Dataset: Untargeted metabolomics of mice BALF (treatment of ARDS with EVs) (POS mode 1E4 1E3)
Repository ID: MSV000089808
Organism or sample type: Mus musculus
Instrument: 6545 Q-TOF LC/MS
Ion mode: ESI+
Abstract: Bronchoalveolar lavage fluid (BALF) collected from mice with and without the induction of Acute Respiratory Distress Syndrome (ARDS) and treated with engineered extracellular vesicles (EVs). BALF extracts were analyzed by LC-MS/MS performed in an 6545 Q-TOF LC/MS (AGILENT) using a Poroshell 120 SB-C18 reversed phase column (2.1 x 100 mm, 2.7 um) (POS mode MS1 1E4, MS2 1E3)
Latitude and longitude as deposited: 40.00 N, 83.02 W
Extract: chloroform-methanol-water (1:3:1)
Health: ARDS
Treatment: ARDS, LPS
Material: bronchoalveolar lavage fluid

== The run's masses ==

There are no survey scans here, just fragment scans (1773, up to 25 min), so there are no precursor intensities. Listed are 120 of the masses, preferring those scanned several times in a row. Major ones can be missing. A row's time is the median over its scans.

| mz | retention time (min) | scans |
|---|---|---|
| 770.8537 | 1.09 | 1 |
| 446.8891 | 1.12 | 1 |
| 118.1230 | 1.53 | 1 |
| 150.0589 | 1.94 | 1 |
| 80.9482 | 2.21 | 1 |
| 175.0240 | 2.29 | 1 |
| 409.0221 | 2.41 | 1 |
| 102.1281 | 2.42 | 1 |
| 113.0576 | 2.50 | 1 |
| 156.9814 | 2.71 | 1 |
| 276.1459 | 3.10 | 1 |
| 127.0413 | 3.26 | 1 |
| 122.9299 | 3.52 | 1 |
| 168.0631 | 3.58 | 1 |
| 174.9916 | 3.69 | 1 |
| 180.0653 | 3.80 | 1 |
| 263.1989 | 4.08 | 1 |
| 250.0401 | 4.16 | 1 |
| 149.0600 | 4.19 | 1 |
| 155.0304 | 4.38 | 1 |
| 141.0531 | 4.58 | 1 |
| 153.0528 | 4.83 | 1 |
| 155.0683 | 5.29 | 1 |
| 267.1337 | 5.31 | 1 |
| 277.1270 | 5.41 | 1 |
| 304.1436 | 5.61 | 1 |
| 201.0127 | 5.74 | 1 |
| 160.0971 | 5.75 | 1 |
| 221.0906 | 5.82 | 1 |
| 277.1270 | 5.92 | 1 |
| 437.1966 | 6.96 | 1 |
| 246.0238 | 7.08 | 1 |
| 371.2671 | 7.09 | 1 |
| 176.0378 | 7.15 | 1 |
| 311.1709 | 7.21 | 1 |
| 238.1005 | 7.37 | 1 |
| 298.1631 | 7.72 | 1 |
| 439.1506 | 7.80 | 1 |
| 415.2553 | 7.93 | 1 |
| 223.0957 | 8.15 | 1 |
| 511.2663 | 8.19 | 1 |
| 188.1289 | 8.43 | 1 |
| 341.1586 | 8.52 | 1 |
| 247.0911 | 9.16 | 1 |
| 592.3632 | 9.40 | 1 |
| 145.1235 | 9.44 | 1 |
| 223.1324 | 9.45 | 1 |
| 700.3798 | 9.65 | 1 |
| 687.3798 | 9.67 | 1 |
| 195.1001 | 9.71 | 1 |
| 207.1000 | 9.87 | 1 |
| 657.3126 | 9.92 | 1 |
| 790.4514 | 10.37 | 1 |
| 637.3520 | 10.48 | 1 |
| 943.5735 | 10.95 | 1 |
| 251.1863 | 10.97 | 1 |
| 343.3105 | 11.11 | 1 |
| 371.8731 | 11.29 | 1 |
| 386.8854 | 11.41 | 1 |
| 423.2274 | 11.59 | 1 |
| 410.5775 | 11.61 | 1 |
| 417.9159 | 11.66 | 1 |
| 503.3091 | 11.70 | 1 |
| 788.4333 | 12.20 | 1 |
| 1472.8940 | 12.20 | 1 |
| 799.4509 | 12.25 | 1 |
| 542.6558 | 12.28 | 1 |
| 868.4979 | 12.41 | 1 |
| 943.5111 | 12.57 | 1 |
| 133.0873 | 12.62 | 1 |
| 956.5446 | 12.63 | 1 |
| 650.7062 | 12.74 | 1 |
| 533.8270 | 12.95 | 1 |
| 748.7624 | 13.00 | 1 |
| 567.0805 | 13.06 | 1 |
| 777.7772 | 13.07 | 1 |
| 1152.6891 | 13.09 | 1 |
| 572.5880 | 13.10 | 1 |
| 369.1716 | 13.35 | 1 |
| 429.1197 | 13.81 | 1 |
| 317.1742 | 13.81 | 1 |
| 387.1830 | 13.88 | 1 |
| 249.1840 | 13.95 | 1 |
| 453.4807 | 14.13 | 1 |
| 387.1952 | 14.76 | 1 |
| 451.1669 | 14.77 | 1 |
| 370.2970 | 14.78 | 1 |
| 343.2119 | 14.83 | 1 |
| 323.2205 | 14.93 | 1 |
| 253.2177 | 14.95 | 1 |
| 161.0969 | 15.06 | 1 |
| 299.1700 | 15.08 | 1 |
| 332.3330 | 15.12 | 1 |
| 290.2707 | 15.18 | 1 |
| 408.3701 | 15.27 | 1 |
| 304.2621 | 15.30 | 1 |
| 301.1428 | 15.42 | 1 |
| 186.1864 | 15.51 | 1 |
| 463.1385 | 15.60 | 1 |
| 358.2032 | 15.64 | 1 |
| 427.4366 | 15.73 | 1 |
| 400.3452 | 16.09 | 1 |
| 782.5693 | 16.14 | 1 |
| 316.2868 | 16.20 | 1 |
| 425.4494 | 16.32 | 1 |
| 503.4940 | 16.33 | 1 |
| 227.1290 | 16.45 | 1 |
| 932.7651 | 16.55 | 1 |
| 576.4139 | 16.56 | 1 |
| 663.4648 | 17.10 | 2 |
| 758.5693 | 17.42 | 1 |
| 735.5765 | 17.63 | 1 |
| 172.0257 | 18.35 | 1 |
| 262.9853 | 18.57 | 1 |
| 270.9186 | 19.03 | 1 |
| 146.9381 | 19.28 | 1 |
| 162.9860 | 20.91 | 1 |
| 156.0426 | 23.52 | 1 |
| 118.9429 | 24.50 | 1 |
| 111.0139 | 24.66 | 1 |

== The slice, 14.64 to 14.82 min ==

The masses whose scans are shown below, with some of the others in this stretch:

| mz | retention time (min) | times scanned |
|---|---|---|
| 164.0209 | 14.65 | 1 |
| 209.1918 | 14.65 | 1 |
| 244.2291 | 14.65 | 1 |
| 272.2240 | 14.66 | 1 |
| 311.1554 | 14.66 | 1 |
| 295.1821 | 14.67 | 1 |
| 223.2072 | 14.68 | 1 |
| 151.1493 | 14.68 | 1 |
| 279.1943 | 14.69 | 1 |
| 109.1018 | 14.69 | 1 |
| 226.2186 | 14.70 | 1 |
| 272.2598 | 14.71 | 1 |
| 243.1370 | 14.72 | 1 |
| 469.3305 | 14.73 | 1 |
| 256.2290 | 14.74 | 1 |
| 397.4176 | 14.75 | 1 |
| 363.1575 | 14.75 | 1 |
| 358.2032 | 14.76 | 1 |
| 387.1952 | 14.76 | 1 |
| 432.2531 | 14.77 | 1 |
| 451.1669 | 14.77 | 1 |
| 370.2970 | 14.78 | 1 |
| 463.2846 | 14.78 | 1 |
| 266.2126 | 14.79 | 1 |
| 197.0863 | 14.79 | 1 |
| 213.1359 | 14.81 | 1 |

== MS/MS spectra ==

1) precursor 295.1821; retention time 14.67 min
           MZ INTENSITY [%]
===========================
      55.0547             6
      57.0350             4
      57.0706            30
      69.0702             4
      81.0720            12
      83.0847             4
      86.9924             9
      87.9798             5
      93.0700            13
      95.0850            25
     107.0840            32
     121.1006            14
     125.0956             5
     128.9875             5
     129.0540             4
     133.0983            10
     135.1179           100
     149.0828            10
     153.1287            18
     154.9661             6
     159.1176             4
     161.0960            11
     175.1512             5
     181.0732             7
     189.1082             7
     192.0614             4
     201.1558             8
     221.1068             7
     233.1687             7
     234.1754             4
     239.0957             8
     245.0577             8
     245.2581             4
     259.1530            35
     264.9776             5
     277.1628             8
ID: Ion C19H23N2O+, likely [M+H]+ of C19H22N2O; structure open.
Assigned peaks:
161.0960: C11H13O+
153.1287: C10H17O+
135.1179: C10H15+
125.0956: C8H13O+
95.0850: C7H11+
93.0700: C7H9+
69.0702: C5H9+
57.0706: C4H9+
55.0547: C4H7+

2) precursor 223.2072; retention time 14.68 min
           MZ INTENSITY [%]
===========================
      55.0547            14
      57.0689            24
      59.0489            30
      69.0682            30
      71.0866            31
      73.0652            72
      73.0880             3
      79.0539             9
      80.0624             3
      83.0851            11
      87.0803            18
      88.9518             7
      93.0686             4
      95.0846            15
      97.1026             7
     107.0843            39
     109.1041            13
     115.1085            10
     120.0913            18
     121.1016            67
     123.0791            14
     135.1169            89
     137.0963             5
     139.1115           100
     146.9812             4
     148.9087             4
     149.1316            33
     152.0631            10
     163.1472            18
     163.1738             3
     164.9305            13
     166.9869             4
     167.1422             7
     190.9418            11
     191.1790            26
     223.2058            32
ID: The ion is C15H27O+. Class: Prenol lipids.
Assigned peaks:
223.2058: C15H27O+ (precursor)
139.1115: C9H15O+ loss of C6H12
137.0963: C9H13O+ loss of C6H14
135.1169: C10H15+ loss of C5H12O
121.1016: C9H13+
87.0803: C5H11O+
83.0851: C6H11+
79.0539: C6H7+
73.0652: C4H9O+
71.0866: C5H11+
59.0489: C3H7O+
55.0547: C4H7+
Ranked candidates for C15H26O [M+H]+:
0.36 nerolidol, C=CC(C)(O)CCC=C(C)CCC=C(C)C
0.31 Bisabolol, CC(C)=CCCC(C)(O)C1CC=C(C)CC1
0.33 not listed

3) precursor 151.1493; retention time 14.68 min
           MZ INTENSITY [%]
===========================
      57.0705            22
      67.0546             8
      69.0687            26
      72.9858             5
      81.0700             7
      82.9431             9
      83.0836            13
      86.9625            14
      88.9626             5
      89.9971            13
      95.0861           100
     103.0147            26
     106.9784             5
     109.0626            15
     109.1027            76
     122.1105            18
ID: The ion is C11H19+. This scan alone may not settle the call. Much of the strong signal is not assigned to this ion.

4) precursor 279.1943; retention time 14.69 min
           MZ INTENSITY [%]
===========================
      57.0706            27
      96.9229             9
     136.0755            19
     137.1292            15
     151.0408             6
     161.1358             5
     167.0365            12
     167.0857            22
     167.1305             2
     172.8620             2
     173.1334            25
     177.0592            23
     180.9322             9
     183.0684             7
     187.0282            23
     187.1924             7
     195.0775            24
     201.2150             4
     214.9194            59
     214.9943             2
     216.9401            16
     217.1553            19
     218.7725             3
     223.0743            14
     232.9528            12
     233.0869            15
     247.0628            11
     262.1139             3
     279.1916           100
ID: Not annotated.

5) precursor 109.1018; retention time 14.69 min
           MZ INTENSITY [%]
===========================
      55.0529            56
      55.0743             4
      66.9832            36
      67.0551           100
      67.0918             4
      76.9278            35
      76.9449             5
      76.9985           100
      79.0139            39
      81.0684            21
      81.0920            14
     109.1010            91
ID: The ion is C8H13+. This scan alone may not settle the call.

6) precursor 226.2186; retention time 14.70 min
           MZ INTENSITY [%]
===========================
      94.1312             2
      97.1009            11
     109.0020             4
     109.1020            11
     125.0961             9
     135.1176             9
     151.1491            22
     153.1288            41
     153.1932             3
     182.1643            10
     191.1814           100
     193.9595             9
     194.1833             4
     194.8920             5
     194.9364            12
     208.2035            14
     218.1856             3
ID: The ion is C14H28NO+. This scan alone may not settle the call.

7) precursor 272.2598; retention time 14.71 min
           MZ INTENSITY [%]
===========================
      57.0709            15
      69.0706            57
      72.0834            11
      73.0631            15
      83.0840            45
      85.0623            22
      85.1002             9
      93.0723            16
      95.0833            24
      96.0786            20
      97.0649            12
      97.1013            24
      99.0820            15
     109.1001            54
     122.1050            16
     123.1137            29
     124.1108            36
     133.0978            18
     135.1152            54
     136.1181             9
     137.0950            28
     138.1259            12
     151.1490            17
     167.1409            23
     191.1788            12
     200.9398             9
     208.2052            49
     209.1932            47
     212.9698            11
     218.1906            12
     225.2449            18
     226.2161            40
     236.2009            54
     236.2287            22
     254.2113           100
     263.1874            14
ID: The ion is C16H34NO2+. Much of the strong signal is not assigned to this ion.

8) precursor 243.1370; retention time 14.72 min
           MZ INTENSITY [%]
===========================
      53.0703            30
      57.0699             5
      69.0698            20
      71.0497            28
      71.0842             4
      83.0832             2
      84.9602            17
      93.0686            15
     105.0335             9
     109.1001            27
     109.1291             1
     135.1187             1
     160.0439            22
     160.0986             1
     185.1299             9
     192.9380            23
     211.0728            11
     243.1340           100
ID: Unknown.

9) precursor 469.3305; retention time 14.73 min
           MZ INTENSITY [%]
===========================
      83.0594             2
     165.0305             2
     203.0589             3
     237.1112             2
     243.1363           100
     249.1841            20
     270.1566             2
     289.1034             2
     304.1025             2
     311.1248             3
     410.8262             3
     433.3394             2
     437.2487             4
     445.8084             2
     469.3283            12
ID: Ion formula probably C28H46NaO4+.
Assigned peaks:
469.3283: C28H46NaO4+ (precursor)
249.1841: C14H26NaO2+
243.1363: C14H20NaO2+

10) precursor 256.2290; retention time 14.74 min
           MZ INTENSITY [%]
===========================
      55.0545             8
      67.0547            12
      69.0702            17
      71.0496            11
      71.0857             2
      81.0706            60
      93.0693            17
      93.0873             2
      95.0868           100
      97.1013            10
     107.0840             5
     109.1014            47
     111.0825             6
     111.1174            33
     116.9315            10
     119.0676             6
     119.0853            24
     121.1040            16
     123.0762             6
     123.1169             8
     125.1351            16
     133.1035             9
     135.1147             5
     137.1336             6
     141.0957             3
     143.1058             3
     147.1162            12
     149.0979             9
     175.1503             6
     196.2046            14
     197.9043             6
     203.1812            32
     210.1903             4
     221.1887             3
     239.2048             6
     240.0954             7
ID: The ion is C15H30NO2+.
Assigned peaks:
203.1812: C15H23+ loss of 2 H2O + NH3
137.1336: C10H17+
123.1169: C9H15+
119.0853: C9H11+
111.1174: C8H15+
109.1014: C8H13+
97.1013: C7H13+
95.0868: C7H11+
93.0693: C7H9+
81.0706: C6H9+
71.0496: C4H7O+
69.0702: C5H9+
67.0547: C5H7+
55.0545: C4H7+

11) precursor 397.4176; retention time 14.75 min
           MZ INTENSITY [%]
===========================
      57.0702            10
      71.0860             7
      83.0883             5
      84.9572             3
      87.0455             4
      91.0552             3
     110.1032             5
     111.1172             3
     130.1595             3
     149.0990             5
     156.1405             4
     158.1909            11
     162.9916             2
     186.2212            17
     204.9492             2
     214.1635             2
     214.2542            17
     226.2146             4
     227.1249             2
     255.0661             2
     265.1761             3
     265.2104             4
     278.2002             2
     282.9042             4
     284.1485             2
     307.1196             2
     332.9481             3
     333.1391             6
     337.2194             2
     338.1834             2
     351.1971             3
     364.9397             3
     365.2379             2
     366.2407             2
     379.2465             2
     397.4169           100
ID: The ion is C25H53N2O+. This scan alone may not settle the call.

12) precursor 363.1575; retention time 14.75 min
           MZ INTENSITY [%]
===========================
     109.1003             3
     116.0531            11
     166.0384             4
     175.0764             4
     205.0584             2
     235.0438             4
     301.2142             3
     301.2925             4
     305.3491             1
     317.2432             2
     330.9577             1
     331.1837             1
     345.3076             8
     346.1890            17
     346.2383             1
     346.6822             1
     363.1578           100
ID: Ion formula probably C21H24NaO4+. This ion alone may not settle the call.

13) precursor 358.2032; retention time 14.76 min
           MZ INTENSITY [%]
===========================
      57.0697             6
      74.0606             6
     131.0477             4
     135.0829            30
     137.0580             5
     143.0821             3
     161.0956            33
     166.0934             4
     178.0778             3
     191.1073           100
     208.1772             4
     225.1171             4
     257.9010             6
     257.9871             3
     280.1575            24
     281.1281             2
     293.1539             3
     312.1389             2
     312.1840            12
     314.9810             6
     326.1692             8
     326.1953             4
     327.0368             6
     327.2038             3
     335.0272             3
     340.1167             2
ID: The ion is C21H28NO4+. This scan alone may not settle the call.

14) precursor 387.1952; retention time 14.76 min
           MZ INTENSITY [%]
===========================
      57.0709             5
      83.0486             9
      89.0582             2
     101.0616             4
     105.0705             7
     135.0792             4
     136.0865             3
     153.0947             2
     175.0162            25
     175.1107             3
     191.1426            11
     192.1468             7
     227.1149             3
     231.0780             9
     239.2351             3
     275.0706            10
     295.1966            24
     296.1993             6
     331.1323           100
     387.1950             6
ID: Precursor loses C4H8 to 331.1323.

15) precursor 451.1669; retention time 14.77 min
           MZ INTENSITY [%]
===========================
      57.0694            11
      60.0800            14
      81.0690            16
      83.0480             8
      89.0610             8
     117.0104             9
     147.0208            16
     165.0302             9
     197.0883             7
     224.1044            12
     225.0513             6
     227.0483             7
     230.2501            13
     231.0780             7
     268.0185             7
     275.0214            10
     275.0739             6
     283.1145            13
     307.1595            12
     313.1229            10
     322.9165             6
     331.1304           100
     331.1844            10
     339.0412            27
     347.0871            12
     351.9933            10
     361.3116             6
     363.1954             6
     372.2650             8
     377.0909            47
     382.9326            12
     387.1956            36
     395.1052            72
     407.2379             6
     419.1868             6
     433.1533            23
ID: Tentative formulas, best first: C20H27N4O6S+ 0.09.

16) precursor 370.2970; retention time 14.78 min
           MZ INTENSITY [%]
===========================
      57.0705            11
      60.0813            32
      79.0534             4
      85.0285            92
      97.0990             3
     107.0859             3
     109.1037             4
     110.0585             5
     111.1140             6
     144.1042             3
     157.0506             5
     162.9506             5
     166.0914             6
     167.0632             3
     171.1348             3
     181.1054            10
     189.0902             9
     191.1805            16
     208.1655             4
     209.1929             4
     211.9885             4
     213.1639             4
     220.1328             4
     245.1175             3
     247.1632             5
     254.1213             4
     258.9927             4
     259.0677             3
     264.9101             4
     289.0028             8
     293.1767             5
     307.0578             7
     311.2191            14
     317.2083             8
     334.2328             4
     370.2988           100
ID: The ion is C21H40NO4+.
Assigned peaks:
370.2988: C21H40NO4+ (precursor)
191.1805: C14H23+
157.0506: C7H9O4+
85.0285: C4H5O2+
60.0813: C3H10N+
57.0705: C4H9+

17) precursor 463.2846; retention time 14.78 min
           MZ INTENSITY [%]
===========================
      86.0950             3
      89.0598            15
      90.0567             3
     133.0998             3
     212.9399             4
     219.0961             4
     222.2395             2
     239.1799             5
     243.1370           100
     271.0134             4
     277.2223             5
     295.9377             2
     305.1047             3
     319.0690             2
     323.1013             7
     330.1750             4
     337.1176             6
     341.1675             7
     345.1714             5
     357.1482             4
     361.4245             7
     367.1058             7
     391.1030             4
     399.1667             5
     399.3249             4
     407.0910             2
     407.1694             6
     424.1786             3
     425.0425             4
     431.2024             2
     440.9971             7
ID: Ion formula probably C28H40NaO4+.
Assigned peaks:
243.1370: C14H20NaO2+
239.1799: C18H23+

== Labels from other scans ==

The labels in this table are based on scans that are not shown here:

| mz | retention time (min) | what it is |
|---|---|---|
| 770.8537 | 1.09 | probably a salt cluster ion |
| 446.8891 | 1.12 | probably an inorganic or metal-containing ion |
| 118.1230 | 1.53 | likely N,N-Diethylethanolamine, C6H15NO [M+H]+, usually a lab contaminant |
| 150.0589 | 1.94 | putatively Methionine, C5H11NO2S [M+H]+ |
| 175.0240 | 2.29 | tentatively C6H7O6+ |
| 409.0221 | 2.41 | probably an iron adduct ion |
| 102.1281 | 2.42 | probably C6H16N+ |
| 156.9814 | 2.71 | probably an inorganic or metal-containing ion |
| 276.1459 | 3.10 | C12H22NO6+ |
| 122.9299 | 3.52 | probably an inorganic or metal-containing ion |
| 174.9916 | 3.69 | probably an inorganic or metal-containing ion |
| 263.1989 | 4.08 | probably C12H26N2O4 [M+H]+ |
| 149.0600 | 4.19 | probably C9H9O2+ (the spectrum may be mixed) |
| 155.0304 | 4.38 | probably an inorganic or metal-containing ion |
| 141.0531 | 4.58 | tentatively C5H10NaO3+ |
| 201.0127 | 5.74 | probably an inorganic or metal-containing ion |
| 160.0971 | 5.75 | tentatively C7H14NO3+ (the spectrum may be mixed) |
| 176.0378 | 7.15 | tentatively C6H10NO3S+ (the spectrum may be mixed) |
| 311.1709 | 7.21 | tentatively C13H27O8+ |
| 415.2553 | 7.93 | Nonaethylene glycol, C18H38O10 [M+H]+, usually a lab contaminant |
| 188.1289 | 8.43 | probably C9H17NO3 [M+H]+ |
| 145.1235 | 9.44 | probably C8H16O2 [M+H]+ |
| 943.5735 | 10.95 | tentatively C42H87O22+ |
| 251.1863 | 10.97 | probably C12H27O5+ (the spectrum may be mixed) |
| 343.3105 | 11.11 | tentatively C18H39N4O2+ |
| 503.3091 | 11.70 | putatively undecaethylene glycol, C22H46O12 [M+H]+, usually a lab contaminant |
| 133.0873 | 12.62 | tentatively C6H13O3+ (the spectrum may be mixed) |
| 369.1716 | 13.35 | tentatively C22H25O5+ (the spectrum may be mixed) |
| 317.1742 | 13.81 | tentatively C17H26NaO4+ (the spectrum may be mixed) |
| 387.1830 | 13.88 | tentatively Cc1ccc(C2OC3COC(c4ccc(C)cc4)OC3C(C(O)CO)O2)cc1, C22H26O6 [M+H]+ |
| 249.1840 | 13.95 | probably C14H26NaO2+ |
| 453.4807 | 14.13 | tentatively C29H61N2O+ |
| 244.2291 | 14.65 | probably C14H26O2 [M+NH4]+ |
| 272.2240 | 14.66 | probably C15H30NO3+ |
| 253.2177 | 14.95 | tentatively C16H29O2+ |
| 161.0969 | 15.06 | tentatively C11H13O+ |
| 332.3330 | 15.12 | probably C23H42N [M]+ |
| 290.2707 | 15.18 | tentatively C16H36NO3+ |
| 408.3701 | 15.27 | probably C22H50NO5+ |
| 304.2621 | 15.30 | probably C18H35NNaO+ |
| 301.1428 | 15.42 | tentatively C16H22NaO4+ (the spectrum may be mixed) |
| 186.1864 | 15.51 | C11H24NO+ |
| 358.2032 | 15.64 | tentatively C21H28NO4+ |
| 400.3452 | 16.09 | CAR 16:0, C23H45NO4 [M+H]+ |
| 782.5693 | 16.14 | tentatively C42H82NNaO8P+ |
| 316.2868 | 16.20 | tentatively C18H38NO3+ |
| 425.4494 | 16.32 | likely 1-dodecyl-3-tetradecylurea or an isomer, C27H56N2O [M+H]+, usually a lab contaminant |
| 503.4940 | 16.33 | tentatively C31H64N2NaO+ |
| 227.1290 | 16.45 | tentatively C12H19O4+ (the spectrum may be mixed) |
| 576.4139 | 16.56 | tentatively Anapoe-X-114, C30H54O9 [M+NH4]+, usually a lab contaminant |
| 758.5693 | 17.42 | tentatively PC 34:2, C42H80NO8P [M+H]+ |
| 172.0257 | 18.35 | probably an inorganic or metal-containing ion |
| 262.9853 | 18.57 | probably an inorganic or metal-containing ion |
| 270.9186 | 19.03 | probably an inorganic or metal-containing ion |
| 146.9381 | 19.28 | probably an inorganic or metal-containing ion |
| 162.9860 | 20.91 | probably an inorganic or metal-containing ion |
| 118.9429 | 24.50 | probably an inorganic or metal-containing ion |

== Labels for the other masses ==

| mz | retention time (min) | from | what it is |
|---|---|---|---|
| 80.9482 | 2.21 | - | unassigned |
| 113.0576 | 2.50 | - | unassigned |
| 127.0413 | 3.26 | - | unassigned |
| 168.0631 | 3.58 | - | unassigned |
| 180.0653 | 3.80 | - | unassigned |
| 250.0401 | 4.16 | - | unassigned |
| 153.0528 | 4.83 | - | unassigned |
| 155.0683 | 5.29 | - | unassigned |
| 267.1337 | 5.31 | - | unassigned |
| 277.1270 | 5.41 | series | probably a PEG-type polymer or detergent, in a series 44.026 Da apart in neutral mass |
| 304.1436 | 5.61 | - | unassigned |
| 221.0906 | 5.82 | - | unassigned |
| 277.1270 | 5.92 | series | probably a PEG-type polymer or detergent, in a series 44.026 Da apart in neutral mass |
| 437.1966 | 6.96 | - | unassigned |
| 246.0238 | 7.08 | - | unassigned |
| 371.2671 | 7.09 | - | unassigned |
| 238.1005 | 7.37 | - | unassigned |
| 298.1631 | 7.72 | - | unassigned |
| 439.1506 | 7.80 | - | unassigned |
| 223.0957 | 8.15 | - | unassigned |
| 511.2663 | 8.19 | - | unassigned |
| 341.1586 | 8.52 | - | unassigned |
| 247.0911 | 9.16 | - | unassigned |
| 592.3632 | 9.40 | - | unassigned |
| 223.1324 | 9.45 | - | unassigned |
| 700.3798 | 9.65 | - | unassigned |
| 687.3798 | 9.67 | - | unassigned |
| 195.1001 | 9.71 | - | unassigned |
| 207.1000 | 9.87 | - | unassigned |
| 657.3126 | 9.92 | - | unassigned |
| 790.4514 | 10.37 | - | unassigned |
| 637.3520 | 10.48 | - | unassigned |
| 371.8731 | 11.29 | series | probably a PEG-type polymer or detergent, in a series 44.026 Da apart in neutral mass |
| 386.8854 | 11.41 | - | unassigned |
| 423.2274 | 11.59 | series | probably a PEG-type polymer or detergent, in a series 44.026 Da apart in neutral mass |
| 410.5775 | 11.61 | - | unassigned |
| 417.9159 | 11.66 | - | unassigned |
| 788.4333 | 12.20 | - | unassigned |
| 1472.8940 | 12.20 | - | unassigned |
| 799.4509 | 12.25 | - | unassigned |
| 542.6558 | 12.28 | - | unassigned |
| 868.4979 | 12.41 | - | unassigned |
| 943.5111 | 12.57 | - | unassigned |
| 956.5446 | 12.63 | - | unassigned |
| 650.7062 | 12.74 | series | probably a PEG-type polymer or detergent, in a series 44.026 Da apart in neutral mass |
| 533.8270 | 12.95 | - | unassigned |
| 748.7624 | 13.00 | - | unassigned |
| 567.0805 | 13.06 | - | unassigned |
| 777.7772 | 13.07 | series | probably a PEG-type polymer or detergent, in a series 44.026 Da apart in neutral mass |
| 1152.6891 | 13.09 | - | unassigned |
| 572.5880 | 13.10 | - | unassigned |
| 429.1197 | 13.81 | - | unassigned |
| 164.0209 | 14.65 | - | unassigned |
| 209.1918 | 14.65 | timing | probably [M+H-H2O]+ of the molecule that gives 244.2291 (C14H26O2) |
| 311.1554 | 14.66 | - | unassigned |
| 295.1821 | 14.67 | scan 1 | probably C19H22N2O [M+H]+ |
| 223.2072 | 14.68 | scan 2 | C15H27O+ |
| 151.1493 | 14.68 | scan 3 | probably C11H19+ (the spectrum may be mixed) |
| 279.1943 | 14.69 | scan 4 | unassigned |
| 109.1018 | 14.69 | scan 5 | probably C8H13+ |
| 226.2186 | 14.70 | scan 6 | probably C14H28NO+ |
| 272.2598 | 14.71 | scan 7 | probably C16H34NO2+ (the spectrum may be mixed) |
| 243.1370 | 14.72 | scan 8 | unassigned |
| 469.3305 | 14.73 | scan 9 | tentatively C28H46NaO4+ |
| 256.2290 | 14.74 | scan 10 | C15H30NO2+ |
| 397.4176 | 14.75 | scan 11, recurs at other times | probably C25H53N2O+ (perhaps background, or a peak's tail) |
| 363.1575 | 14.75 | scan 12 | tentatively C21H24NaO4+ |
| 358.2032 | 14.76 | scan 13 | probably C21H28NO4+ |
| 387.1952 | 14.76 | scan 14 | unassigned |
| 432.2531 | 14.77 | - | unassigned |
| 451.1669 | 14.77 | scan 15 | unassigned |
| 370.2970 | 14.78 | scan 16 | C21H40NO4+ |
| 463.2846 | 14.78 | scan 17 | tentatively C28H40NaO4+ |
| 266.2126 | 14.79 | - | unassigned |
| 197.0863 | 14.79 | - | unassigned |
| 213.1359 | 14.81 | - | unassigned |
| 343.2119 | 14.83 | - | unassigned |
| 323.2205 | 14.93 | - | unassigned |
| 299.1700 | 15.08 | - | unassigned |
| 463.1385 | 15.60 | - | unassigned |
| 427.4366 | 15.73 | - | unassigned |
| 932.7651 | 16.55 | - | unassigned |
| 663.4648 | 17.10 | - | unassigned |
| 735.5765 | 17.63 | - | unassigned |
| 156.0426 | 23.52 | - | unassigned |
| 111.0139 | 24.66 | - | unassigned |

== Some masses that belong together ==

- At 14.65 min, 2 masses probably come from one molecule, C14H26O2: 244.2291 [M+NH4]+ and 209.1918 [M+H-H2O]+.